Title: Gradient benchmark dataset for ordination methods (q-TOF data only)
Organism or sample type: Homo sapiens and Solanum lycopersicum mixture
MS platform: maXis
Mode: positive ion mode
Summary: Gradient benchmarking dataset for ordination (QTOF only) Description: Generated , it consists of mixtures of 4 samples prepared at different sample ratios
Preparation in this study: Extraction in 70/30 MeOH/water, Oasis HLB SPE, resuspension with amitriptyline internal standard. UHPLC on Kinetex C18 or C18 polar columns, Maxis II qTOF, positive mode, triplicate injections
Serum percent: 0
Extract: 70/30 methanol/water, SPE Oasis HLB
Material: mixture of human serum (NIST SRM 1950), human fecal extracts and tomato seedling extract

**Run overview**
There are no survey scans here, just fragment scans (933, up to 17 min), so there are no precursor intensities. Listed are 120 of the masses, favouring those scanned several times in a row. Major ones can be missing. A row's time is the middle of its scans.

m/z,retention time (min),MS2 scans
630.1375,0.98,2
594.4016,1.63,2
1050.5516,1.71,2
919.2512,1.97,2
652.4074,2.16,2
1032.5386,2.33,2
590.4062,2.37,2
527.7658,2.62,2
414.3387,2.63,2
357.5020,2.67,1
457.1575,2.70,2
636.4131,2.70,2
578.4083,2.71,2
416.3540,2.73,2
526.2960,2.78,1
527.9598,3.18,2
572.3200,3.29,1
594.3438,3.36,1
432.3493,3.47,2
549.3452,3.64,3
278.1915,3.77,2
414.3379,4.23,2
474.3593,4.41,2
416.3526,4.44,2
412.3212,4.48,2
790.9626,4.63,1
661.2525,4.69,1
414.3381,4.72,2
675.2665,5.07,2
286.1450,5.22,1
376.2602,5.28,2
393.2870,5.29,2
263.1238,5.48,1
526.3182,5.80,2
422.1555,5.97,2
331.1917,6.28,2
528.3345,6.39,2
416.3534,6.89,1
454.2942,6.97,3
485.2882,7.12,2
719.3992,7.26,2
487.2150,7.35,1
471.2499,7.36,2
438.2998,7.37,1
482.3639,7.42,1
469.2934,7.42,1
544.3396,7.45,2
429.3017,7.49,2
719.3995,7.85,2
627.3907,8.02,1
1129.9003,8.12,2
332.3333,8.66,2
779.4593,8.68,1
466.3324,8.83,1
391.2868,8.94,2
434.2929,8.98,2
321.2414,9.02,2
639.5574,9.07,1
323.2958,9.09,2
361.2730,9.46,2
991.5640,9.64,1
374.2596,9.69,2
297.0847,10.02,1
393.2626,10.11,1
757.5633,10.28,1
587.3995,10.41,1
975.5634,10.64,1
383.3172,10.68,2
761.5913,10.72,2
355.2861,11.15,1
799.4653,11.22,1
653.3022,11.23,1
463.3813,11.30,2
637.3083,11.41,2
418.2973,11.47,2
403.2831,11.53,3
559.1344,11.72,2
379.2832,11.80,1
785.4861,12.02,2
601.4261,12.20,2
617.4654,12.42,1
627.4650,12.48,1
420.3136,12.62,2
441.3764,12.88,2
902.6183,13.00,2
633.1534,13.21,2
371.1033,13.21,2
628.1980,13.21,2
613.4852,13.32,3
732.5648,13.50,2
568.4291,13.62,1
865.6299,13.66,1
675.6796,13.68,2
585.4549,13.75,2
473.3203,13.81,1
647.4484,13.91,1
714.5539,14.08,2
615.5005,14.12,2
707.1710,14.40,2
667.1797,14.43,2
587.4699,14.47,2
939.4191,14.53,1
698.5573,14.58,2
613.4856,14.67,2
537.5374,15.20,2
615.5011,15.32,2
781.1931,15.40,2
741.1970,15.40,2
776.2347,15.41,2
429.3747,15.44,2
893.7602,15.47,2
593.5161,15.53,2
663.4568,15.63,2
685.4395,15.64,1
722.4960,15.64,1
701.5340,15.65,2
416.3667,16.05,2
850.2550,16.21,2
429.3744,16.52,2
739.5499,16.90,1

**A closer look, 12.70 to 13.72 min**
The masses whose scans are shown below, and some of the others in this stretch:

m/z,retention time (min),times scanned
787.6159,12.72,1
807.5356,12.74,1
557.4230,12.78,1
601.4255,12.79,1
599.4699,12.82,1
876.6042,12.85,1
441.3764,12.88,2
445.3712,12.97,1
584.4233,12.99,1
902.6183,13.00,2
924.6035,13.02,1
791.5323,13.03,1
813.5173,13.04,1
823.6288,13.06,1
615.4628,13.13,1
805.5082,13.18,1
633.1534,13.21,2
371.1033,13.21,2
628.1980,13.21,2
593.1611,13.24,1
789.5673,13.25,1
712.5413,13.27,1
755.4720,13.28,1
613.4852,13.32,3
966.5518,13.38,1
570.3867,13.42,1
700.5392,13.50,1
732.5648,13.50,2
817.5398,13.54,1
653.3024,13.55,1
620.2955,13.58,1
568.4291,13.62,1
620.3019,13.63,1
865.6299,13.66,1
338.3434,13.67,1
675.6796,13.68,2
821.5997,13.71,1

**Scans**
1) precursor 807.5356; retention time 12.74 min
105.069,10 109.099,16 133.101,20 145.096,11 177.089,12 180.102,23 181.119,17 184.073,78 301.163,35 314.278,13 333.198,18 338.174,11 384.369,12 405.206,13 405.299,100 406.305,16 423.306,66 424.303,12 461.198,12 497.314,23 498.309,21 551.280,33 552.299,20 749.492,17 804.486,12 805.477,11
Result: Fragments with one fitting formula: 145.096 C6H13N2O2+, 133.101 C10H13+, 105.069 C8H9+.

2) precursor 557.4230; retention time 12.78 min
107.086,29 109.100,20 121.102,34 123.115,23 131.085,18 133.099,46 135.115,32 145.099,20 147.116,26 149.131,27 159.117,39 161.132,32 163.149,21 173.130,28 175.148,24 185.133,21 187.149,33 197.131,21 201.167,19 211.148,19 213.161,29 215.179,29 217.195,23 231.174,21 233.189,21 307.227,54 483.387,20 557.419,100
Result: Assigned product ions: 307.227 C19H31O3+, 161.132 C12H17+, 159.117 C12H15+, 135.115 C10H15+, 121.102 C9H13+, 107.086 C8H11+. Ion formula probably C35H57O5+.

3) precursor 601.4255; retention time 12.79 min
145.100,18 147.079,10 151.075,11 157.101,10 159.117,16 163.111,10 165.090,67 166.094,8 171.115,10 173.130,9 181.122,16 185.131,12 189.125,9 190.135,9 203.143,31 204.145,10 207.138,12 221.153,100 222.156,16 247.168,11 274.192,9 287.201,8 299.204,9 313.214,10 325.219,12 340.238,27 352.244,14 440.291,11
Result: Peaks explained: 221.153 C14H21O2+, 203.143 C14H19O+, 165.090 C10H13O2+. Ion formula probably C40H57O4+. (p = 0.79)

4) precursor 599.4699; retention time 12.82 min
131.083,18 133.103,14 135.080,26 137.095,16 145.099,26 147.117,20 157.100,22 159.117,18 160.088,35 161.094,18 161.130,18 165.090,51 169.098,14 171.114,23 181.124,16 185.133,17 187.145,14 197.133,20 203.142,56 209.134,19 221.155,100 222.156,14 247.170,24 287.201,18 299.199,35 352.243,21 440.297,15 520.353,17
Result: Ion formula probably C38H63O5+. This scan alone may not settle the call.

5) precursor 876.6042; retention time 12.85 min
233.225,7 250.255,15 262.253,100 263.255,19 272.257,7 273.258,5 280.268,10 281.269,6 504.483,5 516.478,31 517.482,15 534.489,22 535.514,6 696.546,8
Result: A weak lead: Hex2Cer 34:2;O3, C46H85NO14, [M+H]+. (p = 0.91)

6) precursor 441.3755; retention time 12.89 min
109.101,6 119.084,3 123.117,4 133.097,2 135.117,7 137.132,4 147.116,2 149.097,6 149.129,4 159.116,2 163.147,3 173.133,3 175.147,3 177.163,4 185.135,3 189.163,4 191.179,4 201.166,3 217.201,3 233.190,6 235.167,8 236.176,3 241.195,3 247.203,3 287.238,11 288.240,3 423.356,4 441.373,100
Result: Tentatively 11-oxo-alpha-amyrin, CC1CCC2(C)CCC3(C)C(=CC(=O)C4C5(C)CCC(O)C(C)(C)C5CCC43C)C2C1C (C30H48O2, [M+H]+). (p = 0.69). Class: Prenol lipids.
Structure candidates for C30H48O2 [M+H]+, most likely first:
11-oxo-alpha-amyrin, CC1CCC2(C)CCC3(C)C(=CC(=O)C4C5(C)CCC(O)C(C)(C)C5CCC43C)C2C1C (0.69)
11-oxo-beta-amyrin, CC1(C)CCC2(C)CCC3(C)C(=CC(=O)C4C5(C)CCC(O)C(C)(C)C5CCC43C)C2C1 (0.16)
not listed (0.15)

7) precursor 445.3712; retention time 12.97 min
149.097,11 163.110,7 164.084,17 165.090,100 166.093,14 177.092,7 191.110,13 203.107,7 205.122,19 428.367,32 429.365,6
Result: Ion formula probably C29H49O3+. This scan alone may not settle the call. (p = 0.88)

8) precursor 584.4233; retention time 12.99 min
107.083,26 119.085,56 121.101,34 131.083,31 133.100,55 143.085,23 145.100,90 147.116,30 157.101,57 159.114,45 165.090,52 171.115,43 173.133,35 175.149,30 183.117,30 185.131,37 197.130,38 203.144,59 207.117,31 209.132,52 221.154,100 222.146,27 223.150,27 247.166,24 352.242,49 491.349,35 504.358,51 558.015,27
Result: Fragments with one fitting formula: 157.101 C12H13+, 145.100 C11H13+, 133.100 C10H13+, 121.101 C9H13+, 119.085 C9H11+.

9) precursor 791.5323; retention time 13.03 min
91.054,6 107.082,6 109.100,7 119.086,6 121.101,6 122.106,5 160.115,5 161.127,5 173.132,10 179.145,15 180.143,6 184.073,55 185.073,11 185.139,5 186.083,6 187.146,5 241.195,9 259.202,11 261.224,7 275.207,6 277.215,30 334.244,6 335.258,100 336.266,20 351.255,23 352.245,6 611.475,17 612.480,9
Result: Fragments with one fitting formula: 173.132 C13H17+, 121.101 C9H13+, 109.100 C8H13+, 91.054 C7H7+.

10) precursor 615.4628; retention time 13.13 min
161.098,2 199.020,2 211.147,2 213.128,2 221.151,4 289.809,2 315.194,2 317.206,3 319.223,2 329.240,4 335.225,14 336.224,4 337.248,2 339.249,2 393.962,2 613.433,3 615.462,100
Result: Ion formula probably C36H64NaO6+. This scan alone may not settle the call.

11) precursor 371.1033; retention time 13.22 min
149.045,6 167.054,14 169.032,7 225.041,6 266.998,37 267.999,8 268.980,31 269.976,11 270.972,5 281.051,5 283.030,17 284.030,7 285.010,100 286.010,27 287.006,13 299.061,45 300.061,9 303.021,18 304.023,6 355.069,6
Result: Likely siloxane background ion. (p = 0.95)

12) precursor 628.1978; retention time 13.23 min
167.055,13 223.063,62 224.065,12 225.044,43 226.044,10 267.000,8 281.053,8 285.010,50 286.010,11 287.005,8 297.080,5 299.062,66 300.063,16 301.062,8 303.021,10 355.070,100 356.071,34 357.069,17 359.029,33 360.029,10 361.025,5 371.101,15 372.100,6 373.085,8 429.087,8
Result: Likely siloxane background ion. (p = 0.95)

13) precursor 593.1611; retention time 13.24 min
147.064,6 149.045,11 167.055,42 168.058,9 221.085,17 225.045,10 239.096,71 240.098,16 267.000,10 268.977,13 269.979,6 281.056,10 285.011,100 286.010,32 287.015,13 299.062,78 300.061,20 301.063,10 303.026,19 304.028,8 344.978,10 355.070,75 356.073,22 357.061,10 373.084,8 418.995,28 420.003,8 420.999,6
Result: Likely siloxane background ion. (p = 0.95)

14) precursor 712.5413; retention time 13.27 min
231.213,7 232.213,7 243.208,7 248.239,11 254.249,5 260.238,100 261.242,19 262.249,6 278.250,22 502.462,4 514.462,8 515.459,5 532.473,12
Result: Mass differences fit C6H12O6 to 532.473. The ion is C40H74NO9+. This scan alone may not settle the call.

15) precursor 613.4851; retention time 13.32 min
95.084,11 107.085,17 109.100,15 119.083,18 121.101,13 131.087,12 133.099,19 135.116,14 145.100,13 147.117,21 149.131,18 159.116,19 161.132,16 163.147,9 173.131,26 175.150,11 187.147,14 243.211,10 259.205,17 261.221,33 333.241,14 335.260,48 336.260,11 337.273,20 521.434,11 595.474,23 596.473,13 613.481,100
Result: Fragments: 595.474 C39H63O4+, 337.273 C21H37O3+, 261.221 C18H29O+, 173.131 C13H17+, 159.116 C12H15+, 147.117 C11H15+. The ion is C39H65O5+. (p = 1.00) Class: Glycerolipids.

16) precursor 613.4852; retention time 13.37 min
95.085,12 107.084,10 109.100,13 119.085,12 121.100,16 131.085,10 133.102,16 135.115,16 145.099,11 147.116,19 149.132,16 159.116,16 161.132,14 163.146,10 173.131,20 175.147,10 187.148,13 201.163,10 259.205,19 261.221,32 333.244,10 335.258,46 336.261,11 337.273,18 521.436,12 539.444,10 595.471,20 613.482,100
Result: Fragments: 595.471 C39H63O4+, 335.258 C21H35O3+, 261.221 C18H29O+, 173.131 C13H17+. The ion is C39H65O5+. (p = 1.00) Class: Glycerolipids.

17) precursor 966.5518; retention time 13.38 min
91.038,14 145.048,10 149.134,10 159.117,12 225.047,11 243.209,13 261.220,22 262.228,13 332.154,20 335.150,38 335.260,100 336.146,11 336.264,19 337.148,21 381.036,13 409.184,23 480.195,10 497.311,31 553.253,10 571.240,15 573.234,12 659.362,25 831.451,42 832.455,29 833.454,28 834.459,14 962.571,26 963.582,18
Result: Fragments with one fitting formula: 159.117 C12H15+, 91.038 C3H7O3+.

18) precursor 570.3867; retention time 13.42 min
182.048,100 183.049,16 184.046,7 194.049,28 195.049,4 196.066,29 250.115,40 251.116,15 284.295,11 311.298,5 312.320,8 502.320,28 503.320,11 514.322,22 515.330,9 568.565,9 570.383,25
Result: Mass differences fit C4H8 to 514.322, C5H8 to 502.320.

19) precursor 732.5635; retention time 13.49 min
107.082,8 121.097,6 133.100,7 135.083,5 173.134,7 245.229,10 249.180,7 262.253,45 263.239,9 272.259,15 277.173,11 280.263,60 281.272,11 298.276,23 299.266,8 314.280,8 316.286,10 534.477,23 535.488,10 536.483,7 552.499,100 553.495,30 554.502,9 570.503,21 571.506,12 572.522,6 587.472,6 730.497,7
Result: Ion C40H78NO10+, likely [M+H]+ of C40H77NO10; structure open. (p = 0.94)

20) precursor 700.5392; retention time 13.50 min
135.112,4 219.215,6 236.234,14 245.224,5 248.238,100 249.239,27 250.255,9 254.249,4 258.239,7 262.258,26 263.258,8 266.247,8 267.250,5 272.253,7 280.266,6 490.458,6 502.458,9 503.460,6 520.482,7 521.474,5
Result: Likely the lipid HexCer 33:2;O3 (C39H73NO9, [M+H]+). This scan alone may not settle the call. (p = 0.89)

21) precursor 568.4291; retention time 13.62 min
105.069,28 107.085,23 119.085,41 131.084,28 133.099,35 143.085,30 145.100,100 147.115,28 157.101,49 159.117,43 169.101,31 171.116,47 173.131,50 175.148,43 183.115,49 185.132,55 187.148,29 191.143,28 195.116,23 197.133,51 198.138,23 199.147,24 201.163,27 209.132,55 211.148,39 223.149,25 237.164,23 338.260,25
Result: Fragments with one fitting formula: 171.116 C13H15+, 169.101 C13H13+, 159.117 C12H15+, 157.101 C12H13+, 119.085 C9H11+.

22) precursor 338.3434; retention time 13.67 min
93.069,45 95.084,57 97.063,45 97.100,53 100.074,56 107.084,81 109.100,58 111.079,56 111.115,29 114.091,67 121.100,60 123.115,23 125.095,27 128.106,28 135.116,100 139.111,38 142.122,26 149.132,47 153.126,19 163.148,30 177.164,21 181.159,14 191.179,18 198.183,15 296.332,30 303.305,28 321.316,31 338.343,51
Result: Level 3: C22H43NO | [M+H]+ | FA 22:1 amide or isomer.

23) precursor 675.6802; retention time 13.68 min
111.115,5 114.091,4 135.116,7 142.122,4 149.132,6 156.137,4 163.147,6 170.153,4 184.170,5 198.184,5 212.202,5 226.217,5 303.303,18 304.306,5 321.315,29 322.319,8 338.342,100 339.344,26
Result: Elutes with scan 22, and together they fit one molecule, C22H43NO, as [M+H]+ there and [2M+H]+ here. That would make the ion C44H87N2O2+.

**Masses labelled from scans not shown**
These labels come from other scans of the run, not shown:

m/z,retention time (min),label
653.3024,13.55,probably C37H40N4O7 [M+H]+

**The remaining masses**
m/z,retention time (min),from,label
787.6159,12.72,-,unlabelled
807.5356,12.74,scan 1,unlabelled
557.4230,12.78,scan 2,tentatively C35H57O5+
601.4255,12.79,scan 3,tentatively C40H57O4+
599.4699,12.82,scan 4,tentatively C38H63O5+
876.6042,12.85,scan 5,"tentatively Hex2Cer 34:2;O3, C46H85NO14 [M+H]+"
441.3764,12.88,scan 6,"tentatively 11-oxo-alpha-amyrin, C30H48O2 [M+H]+"
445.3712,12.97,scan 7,tentatively C29H49O3+
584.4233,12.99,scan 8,unlabelled
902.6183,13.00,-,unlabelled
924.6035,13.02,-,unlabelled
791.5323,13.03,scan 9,unlabelled
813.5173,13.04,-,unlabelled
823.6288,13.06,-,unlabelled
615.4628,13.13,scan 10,tentatively C36H64NaO6+
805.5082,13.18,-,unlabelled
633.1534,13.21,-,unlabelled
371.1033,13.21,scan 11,probably a siloxane background ion
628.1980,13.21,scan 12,probably a siloxane background ion
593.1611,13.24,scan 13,probably a siloxane background ion
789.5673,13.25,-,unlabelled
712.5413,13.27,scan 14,probably C40H74NO9+
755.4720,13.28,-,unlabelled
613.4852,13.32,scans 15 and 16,C39H65O5+
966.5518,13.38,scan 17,unlabelled
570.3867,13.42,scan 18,unlabelled
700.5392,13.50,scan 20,"likely HexCer 33:2;O3, C39H73NO9 [M+H]+"
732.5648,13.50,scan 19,probably C40H77NO10 [M+H]+
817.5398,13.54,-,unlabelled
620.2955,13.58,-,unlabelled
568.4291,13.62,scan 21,unlabelled
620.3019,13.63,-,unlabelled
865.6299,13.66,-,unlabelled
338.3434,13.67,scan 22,"tentatively FA 22:1 amide or an isomer, C22H43NO [M+H]+, usually a lab contaminant"
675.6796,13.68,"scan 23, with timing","probably [2M+H]+ of the molecule that gives 338.3434 (tentatively FA 22:1 amide or an isomer), usually a lab contaminant"
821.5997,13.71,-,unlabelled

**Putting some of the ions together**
- At 13.67 min, 2 masses probably come from one molecule, tentatively FA 22:1 amide or an isomer (C22H43NO), usually a lab contaminant: 338.3434 [M+H]+ and 675.6796 [2M+H]+.